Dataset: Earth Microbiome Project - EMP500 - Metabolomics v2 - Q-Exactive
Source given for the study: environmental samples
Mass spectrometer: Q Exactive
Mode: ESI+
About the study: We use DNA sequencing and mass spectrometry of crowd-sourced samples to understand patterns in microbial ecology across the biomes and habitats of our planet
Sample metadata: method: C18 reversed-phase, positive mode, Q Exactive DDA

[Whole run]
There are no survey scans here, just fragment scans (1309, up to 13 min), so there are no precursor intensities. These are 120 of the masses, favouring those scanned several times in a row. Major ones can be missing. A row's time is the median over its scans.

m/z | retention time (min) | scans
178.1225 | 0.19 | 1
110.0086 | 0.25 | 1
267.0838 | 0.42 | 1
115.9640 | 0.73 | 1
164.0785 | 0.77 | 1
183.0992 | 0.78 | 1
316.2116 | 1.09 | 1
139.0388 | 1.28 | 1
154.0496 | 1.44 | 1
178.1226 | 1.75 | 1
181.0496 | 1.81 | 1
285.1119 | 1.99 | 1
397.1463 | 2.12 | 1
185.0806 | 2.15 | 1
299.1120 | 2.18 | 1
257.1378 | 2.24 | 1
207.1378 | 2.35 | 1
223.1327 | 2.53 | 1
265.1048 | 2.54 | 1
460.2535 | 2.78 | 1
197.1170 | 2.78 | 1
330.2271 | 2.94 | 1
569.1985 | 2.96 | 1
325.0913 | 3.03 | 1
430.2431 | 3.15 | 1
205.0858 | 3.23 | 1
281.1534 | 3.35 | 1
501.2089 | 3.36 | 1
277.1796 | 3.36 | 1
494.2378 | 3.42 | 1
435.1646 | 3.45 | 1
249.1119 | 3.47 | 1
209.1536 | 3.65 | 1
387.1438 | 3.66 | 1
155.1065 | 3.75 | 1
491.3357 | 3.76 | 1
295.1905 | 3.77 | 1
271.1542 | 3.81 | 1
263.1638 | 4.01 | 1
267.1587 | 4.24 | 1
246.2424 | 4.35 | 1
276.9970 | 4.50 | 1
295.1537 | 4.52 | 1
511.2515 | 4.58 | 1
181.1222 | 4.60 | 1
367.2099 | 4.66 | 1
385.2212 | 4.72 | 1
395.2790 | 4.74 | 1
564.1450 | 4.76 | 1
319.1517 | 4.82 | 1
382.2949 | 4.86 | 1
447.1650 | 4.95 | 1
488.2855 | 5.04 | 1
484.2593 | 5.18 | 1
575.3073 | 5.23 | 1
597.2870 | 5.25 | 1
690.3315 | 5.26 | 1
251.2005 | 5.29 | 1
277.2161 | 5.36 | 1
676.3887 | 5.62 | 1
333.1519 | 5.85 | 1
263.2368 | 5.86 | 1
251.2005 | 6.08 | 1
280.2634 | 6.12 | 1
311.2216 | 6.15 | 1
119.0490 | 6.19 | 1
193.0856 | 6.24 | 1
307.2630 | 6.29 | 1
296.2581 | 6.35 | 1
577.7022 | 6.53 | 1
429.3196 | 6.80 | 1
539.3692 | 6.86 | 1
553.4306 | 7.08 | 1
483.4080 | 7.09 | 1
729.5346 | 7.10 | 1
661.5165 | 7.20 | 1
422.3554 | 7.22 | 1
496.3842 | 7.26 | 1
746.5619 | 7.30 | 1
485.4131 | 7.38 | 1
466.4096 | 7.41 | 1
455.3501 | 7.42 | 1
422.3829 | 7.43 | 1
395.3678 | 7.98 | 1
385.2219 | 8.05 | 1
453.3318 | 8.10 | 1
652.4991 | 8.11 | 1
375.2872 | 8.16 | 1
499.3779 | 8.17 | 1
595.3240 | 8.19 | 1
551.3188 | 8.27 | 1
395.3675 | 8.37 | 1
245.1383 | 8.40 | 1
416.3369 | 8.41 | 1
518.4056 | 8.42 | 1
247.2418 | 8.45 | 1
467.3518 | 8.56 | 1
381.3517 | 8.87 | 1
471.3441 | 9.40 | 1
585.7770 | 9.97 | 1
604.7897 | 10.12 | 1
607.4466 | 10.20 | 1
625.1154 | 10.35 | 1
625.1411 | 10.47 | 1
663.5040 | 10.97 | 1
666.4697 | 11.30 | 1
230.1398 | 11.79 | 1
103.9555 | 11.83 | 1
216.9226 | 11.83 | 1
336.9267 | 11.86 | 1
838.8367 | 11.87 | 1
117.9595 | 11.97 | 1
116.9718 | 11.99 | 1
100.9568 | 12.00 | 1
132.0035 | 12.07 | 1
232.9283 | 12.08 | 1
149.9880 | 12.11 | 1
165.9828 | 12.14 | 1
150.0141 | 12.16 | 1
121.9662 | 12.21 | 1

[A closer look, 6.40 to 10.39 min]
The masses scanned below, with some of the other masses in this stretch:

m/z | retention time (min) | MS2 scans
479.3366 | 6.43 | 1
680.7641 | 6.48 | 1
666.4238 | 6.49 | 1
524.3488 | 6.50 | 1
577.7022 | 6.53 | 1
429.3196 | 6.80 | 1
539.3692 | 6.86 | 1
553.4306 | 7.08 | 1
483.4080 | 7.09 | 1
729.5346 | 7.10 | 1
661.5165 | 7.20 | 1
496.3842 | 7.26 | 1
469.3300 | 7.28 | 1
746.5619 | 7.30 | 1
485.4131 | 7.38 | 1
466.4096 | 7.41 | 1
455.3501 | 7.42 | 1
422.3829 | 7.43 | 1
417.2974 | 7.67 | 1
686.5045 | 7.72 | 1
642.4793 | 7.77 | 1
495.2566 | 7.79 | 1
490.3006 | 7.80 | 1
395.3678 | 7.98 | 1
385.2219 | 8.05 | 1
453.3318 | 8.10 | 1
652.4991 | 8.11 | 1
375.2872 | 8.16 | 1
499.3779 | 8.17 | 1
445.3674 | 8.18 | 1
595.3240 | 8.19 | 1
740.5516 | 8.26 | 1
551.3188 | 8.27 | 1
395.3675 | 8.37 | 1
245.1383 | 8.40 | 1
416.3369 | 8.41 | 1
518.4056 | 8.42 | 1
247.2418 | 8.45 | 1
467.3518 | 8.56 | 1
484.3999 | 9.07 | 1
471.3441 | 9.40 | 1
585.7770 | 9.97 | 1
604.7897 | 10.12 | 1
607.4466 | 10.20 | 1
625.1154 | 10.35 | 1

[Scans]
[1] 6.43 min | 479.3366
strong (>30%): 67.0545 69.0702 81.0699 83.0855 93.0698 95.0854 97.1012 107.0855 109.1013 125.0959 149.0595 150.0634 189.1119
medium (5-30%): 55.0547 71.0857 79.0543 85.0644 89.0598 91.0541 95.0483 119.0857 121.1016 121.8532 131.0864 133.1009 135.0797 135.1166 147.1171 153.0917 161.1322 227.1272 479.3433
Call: Ion formula C28H47O6+; adduct and structure open. Estimated probability 0.96.
Peak assignments: m/z 227.1272 C12H19O4+; m/z 189.1119 C9H17O4+; m/z 161.1322 C12H17+; m/z 153.0917 C9H13O2+; m/z 149.0595 C9H9O2+; m/z 147.1171 C11H15+; m/z 135.1166 C10H15+; m/z 135.0797 C9H11O+; m/z 133.1009 C10H13+; m/z 131.0864 C10H11+; m/z 125.0959 C8H13O+; m/z 121.1016 C9H13+; m/z 119.0857 C9H11+; m/z 109.1013 C8H13+; m/z 107.0855 C8H11+; m/z 97.1012 C7H13+; m/z 95.0854 C7H11+; m/z 95.0483 C6H7O+; m/z 93.0698 C7H9+; m/z 91.0541 C7H7+; m/z 85.0644 C5H9O+; m/z 83.0855 C6H11+; m/z 81.0699 C6H9+; m/z 79.0543 C6H7+; m/z 71.0857 C5H11+; m/z 69.0702 C5H9+; m/z 67.0545 C5H7+; m/z 55.0547 C4H7+

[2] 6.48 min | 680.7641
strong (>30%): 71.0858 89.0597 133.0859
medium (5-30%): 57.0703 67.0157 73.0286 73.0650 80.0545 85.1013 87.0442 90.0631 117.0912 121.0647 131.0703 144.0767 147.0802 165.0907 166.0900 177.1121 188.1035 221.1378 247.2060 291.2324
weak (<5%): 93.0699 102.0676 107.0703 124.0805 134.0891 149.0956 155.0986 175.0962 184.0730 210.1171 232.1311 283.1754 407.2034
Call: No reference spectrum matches. No formula scored well. Small ions: 144.0767 C5H10N3O2+, 133.0859 C6H13O3+, 131.0703 C6H11O3+, 121.0647 C8H9O+, 117.0912 C6H13O2+, 89.0597 C4H9O2+, 87.0442 C4H7O2+, 85.1013 C6H13+, 73.0650 C4H9O+, 73.0286 C3H5O2+, 71.0858 C5H11+, 57.0703 C4H9+. Possible markers: 133.0859 (polyethylene glycol unit), 89.0597 (polyethylene glycol unit).

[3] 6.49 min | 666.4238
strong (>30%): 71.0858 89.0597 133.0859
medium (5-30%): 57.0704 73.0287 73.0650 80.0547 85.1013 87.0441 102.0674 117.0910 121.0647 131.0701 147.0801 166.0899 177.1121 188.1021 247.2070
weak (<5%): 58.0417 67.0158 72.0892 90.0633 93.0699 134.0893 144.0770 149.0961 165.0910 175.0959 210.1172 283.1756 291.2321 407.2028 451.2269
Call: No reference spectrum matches. No formula scored well. Small ions: 133.0859 C6H13O3+, 131.0701 C6H11O3+, 121.0647 C8H9O+, 117.0910 C6H13O2+, 89.0597 C4H9O2+, 87.0441 C4H7O2+, 85.1013 C6H13+, 73.0650 C4H9O+, 73.0287 C3H5O2+, 71.0858 C5H11+. Possible markers: 133.0859 (polyethylene glycol unit), 89.0597 (polyethylene glycol unit).

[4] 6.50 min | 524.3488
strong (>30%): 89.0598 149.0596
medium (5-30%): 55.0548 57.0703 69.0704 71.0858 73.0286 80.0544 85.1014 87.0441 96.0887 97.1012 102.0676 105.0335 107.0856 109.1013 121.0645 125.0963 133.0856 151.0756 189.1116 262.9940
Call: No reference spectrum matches. No formula scored well. Small ions: 151.0756 C9H11O2+, 133.0856 C6H13O3+, 125.0963 C8H13O+, 121.0645 C8H9O+, 109.1013 C8H13+, 107.0856 C8H11+, 97.1012 C7H13+, 89.0598 C4H9O2+, 87.0441 C4H7O2+, 85.1014 C6H13+, 73.0286 C3H5O2+, 71.0858 C5H11+, 57.0703 C4H9+. Possible markers: 133.0856 (polyethylene glycol unit), 89.0598 (polyethylene glycol unit).

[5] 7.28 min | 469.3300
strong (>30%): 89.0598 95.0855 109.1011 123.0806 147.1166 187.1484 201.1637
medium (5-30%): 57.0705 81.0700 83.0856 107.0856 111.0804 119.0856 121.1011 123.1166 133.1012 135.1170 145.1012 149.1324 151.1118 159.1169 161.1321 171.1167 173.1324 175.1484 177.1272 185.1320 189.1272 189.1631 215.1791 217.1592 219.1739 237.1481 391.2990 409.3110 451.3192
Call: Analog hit: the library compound | CC(=CCCC(C)C1CCC2(C)C3=CCC4C(C)(C)C(=O)CCC4(C)C3CCC12C)C(=O)O | [M+H]+ | delta +13.9793 | +O -H2. Ion C30H45O4+, neutral C30H44O4. The formula is firmer than the structure.
Peak assignments: m/z 451.3192 C30H43O3+ (loss of H2O); m/z 217.1592 C15H21O+; m/z 215.1791 C16H23+; m/z 201.1637 C15H21+; m/z 189.1631 C14H21+; m/z 189.1272 C13H17O+; m/z 187.1484 C14H19+; m/z 177.1272 C12H17O+; m/z 175.1484 C13H19+; m/z 173.1324 C13H17+; m/z 171.1167 C13H15+; m/z 161.1321 C12H17+; m/z 159.1169 C12H15+; m/z 151.1118 C10H15O+; m/z 149.1324 C11H17+; m/z 147.1166 C11H15+; m/z 145.1012 C11H13+; m/z 135.1170 C10H15+; m/z 133.1012 C10H13+; m/z 123.1166 C9H15+; m/z 123.0806 C8H11O+; m/z 121.1011 C9H13+; m/z 119.0856 C9H11+; m/z 111.0804 C7H11O+; m/z 109.1011 C8H13+; m/z 107.0856 C8H11+; m/z 95.0855 C7H11+; m/z 83.0856 C6H11+; m/z 81.0700 C6H9+

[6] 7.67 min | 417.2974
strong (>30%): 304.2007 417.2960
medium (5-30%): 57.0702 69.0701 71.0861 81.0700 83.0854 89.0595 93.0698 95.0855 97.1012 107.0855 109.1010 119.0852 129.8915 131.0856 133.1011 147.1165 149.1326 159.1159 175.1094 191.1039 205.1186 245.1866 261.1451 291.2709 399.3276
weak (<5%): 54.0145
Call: Ion formula C24H42NaO4+; adduct and structure open. This ion alone may not settle the call. Estimated probability 0.92.
Peak assignments: m/z 417.2960 C24H42NaO4+ precursor; m/z 261.1451 C14H22NaO3+; m/z 245.1866 C15H26NaO+; m/z 191.1039 C10H16NaO2+; m/z 175.1094 C10H16NaO+; m/z 159.1159 C12H15+; m/z 149.1326 C11H17+; m/z 147.1165 C11H15+; m/z 133.1011 C10H13+; m/z 131.0856 C10H11+; m/z 119.0852 C9H11+; m/z 109.1010 C8H13+; m/z 107.0855 C8H11+; m/z 97.1012 C7H13+; m/z 95.0855 C7H11+; m/z 93.0698 C7H9+; m/z 83.0854 C6H11+; m/z 81.0700 C6H9+; m/z 71.0861 C5H11+; m/z 69.0701 C5H9+; m/z 57.0702 C4H9+

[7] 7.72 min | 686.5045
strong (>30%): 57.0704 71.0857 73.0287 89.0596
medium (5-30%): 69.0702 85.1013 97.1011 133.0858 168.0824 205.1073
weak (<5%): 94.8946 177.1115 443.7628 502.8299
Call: Likely formula C34H68O12 ([M+NH4]+, ion C34H72NO12+). Estimated probability 0.98.
Structure candidates for C34H68O12 [M+NH4]+, most likely first: CCCCCCCCCCCCCOCCOCCOCCOCCOCCOCCOCCOCCOCCOCCC(=O)O, p=0.17; CCCCCCCCCCCCCOCCOCCOCCOCCOCCOCCOCCOCCOCCOCCOC=O (in silico), p=0.12; other, p=0.71
Peak assignments: m/z 205.1073 C9H17O5+; m/z 177.1115 C8H17O4+; m/z 133.0858 C6H13O3+; m/z 97.1011 C7H13+; m/z 89.0596 C4H9O2+; m/z 85.1013 C6H13+; m/z 73.0287 C3H5O2+; m/z 71.0857 C5H11+; m/z 69.0702 C5H9+; m/z 57.0704 C4H9+

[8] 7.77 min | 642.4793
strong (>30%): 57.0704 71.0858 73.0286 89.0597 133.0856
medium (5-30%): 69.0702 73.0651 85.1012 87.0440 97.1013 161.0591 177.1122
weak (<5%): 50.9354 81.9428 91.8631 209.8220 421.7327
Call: Likely formula C32H64O11 ([M+NH4]+, ion C32H68NO11+). Estimated probability 0.97.
Structure candidates for C32H64O11 [M+NH4]+, most likely first: CCCCCCCCCCCCCOCCOCCOCCOCCOCCOCCOCCOCCOCCOC=O (in silico), p=0.15; CCCCCCCCCCCCCOCCOCCOCCOCCOCCOCCOCCOCCOCCC(=O)O, p=0.05; other, p=0.80
Peak assignments: m/z 177.1122 C8H17O4+; m/z 161.0591 C10H9O2+; m/z 133.0856 C6H13O3+; m/z 97.1013 C7H13+; m/z 89.0597 C4H9O2+; m/z 87.0440 C4H7O2+; m/z 85.1012 C6H13+; m/z 73.0651 C4H9O+; m/z 73.0286 C3H5O2+; m/z 71.0858 C5H11+; m/z 69.0702 C5H9+; m/z 57.0704 C4H9+

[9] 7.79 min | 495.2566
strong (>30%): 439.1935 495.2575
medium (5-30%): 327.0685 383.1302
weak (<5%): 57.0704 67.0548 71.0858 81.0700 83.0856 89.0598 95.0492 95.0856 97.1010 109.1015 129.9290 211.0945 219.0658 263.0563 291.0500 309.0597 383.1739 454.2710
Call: Likely formula C24H40O9 ([M+Na]+, ion C24H40NaO9+). This ion alone may not settle the call. Estimated probability 0.92.
Peak assignments: m/z 495.2575 C24H40NaO9+ precursor; m/z 439.1935 C20H32NaO9+ (loss of C4H8); m/z 383.1302 C16H24NaO9+; m/z 327.0685 C12H16NaO9+; m/z 219.0658 C12H11O4+; m/z 211.0945 C9H16NaO4+; m/z 109.1015 C8H13+; m/z 95.0856 C7H11+; m/z 95.0492 C6H7O+; m/z 89.0598 C4H9O2+; m/z 83.0856 C6H11+; m/z 81.0700 C6H9+; m/z 71.0858 C5H11+; m/z 67.0548 C5H7+; m/z 57.0704 C4H9+

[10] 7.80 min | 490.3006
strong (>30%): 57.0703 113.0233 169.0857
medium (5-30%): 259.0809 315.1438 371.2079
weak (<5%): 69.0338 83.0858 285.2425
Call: Comes out with scan 9, and together they fit one molecule, C24H40O9, as [M+Na]+ there and [M+NH4]+ here. So this ion is probably C24H44NO9+.
Structure candidates for C24H40O9 [M+NH4]+, most likely first: tetrakis(2-methylpropyl) oxolane-2,3,4,5-tetracarboxylate, CC(C)COC(=O)C1OC(C(=O)OCC(C)C)C(C(=O)OCC(C)C)C1C(=O)OCC(C)C, p=0.10; tetrabutyl oxolane-2,3,4,5-tetracarboxylate, CCCCOC(=O)C1OC(C(=O)OCCCC)C(C(=O)OCCCC)C1C(=O)OCCCC, p=0.08; other, p=0.82
Peak assignments: m/z 371.2079 C22H29NO4+•; m/z 315.1438 C15H23O7+; m/z 285.2425 C17H33O3+; m/z 259.0809 C11H15O7+; m/z 169.0857 C9H13O3+; m/z 113.0233 C5H5O3+; m/z 57.0703 C4H9+

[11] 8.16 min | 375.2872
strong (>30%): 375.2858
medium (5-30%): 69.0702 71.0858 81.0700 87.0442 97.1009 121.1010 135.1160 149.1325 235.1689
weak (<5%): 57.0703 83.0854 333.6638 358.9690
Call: Ion formula C22H40NaO3+; adduct and structure open. This ion alone may not settle the call. Estimated probability 0.94.
Peak assignments: m/z 375.2858 C22H40NaO3+ precursor; m/z 235.1689 C15H23O2+; m/z 149.1325 C11H17+; m/z 135.1160 C10H15+; m/z 121.1010 C9H13+; m/z 97.1009 C7H13+; m/z 87.0442 C4H7O2+; m/z 83.0854 C6H11+; m/z 81.0700 C6H9+; m/z 71.0858 C5H11+; m/z 69.0702 C5H9+; m/z 57.0703 C4H9+

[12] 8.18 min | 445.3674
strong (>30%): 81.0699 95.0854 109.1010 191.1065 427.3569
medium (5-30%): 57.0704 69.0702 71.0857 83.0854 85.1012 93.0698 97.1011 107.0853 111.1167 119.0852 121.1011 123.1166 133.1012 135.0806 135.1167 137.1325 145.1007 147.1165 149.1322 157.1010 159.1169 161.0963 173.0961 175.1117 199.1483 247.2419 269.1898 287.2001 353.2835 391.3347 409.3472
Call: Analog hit: Radiclonic acid | CCC(C)CC(C)CC(CO)CC(C)C=C(C)C=C(CC(C)C(=O)O)C(=O)O | [M+H-2H2O]+ | delta +84.0939 | +C6H12. That gives C29H49O3+. The link is tentative.
Peak assignments: m/z 427.3569 C29H47O2+ (loss of H2O); m/z 287.2001 C19H27O2+; m/z 191.1065 C12H15O2+; m/z 175.1117 C12H15O+; m/z 161.0963 C11H13O+; m/z 159.1169 C12H15+; m/z 157.1010 C12H13+; m/z 149.1322 C11H17+; m/z 147.1165 C11H15+; m/z 145.1007 C11H13+; m/z 137.1325 C10H17+; m/z 135.1167 C10H15+; m/z 135.0806 C9H11O+; m/z 133.1012 C10H13+; m/z 123.1166 C9H15+; m/z 121.1011 C9H13+; m/z 119.0852 C9H11+; m/z 111.1167 C8H15+; m/z 109.1010 C8H13+; m/z 107.0853 C8H11+; m/z 97.1011 C7H13+; m/z 95.0854 C7H11+; m/z 93.0698 C7H9+; m/z 85.1012 C6H13+; m/z 83.0854 C6H11+; m/z 81.0699 C6H9+; m/z 71.0857 C5H11+; m/z 69.0702 C5H9+; m/z 57.0704 C4H9+

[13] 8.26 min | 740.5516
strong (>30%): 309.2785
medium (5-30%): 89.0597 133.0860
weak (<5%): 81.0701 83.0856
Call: Likely formula C38H74O12 ([M+NH4]+, ion C38H78NO12+). Estimated probability 0.98. Likely class: Fatty Acyls.
Structure candidates for C38H74O12 [M+NH4]+, most likely first: CCCCCCCCC=CCCCCCCCC(=O)OCCOCCOCCOCCOCCOCCOCCOCCOCCOCCO (in silico), p=0.22; other, p=0.78
Peak assignments: m/z 309.2785 C20H37O2+; m/z 133.0860 C6H13O3+; m/z 89.0597 C4H9O2+

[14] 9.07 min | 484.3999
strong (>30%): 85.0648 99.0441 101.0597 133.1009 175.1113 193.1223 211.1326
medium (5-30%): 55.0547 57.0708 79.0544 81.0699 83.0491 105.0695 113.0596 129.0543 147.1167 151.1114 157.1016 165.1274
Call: Ion formula C28H54NO5+; adduct and structure open. Estimated probability 0.96.
Peak assignments: m/z 211.1326 C12H19O3+; m/z 193.1223 C12H17O2+; m/z 175.1113 C12H15O+; m/z 165.1274 C11H17O+; m/z 157.1016 C12H13+; m/z 151.1114 C10H15O+; m/z 147.1167 C11H15+; m/z 133.1009 C10H13+; m/z 129.0543 C6H9O3+; m/z 113.0596 C6H9O2+; m/z 105.0695 C8H9+; m/z 101.0597 C5H9O2+; m/z 99.0441 C5H7O2+; m/z 85.0648 C5H9O+; m/z 83.0491 C5H7O+; m/z 81.0699 C6H9+; m/z 79.0544 C6H7+; m/z 57.0708 C4H9+; m/z 55.0547 C4H7+

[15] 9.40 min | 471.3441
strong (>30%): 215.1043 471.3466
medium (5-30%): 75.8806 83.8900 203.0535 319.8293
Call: Likely formula C28H48O4 ([M+Na]+, ion C28H48NaO4+). Estimated probability 0.70.
Peak assignments: m/z 471.3466 C28H48NaO4+ precursor; m/z 215.1043 C12H16NaO2+

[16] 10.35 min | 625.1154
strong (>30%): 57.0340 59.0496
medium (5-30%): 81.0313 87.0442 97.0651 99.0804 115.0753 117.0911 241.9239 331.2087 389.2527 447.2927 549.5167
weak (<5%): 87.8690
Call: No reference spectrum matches. No formula scored well. Small ions: 117.0911 C6H13O2+, 115.0753 C6H11O2+, 99.0804 C6H11O+, 97.0651 C6H9O+, 87.0442 C4H7O2+, 59.0496 C3H7O+.

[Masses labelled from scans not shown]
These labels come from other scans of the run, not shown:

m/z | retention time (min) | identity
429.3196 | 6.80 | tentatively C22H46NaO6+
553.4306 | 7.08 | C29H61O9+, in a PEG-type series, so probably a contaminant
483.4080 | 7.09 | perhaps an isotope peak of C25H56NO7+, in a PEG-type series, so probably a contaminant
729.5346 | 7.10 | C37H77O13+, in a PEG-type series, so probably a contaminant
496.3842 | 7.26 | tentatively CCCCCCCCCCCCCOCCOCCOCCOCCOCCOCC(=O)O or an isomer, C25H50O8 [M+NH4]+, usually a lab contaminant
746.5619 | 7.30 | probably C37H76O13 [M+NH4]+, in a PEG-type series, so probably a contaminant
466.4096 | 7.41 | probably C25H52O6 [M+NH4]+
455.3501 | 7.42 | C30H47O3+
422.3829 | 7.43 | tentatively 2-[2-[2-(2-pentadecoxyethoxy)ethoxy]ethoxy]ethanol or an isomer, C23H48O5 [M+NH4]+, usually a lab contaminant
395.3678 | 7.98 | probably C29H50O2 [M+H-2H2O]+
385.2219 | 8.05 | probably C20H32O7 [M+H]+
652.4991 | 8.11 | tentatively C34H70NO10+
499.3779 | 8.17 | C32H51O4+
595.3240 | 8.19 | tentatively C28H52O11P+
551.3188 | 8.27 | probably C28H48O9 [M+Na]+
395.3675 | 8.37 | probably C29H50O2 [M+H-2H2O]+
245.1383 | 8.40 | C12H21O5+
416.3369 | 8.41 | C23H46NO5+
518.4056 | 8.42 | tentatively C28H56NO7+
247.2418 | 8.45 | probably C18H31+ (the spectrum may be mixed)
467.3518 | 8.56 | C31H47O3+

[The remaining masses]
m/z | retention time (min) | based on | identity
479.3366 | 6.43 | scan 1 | C28H47O6+
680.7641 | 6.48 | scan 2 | no label
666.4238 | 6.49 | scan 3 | no label
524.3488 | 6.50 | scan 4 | no label
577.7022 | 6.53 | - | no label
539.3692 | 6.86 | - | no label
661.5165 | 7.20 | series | probably a PEG-type polymer or detergent, one of a series 44.026 Da apart in neutral mass
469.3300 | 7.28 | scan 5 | probably C30H44O4 [M+H]+
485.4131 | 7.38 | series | probably a PEG-type polymer or detergent, one of a series 44.026 Da apart in neutral mass
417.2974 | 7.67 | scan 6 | probably C24H42NaO4+
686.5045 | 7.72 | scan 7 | probably C34H68O12 [M+NH4]+
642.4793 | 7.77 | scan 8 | probably C32H64O11 [M+NH4]+
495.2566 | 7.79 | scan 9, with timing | probably [M+Na]+ of the molecule that gives 490.3006 (C24H40O9)
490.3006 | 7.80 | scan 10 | probably C24H40O9 [M+NH4]+
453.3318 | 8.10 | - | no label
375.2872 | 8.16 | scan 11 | probably C22H40NaO3+
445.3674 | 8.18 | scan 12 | C29H49O3+
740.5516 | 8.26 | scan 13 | probably C38H74O12 [M+NH4]+
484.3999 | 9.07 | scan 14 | C28H54NO5+
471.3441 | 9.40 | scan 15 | probably C28H48O4 [M+Na]+
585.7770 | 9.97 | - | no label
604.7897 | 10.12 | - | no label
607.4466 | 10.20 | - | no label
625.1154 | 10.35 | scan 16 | no label

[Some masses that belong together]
- At 7.80 min, 2 masses probably come from one molecule, C24H40O9: 490.3006 [M+NH4]+ and 495.2566 [M+Na]+.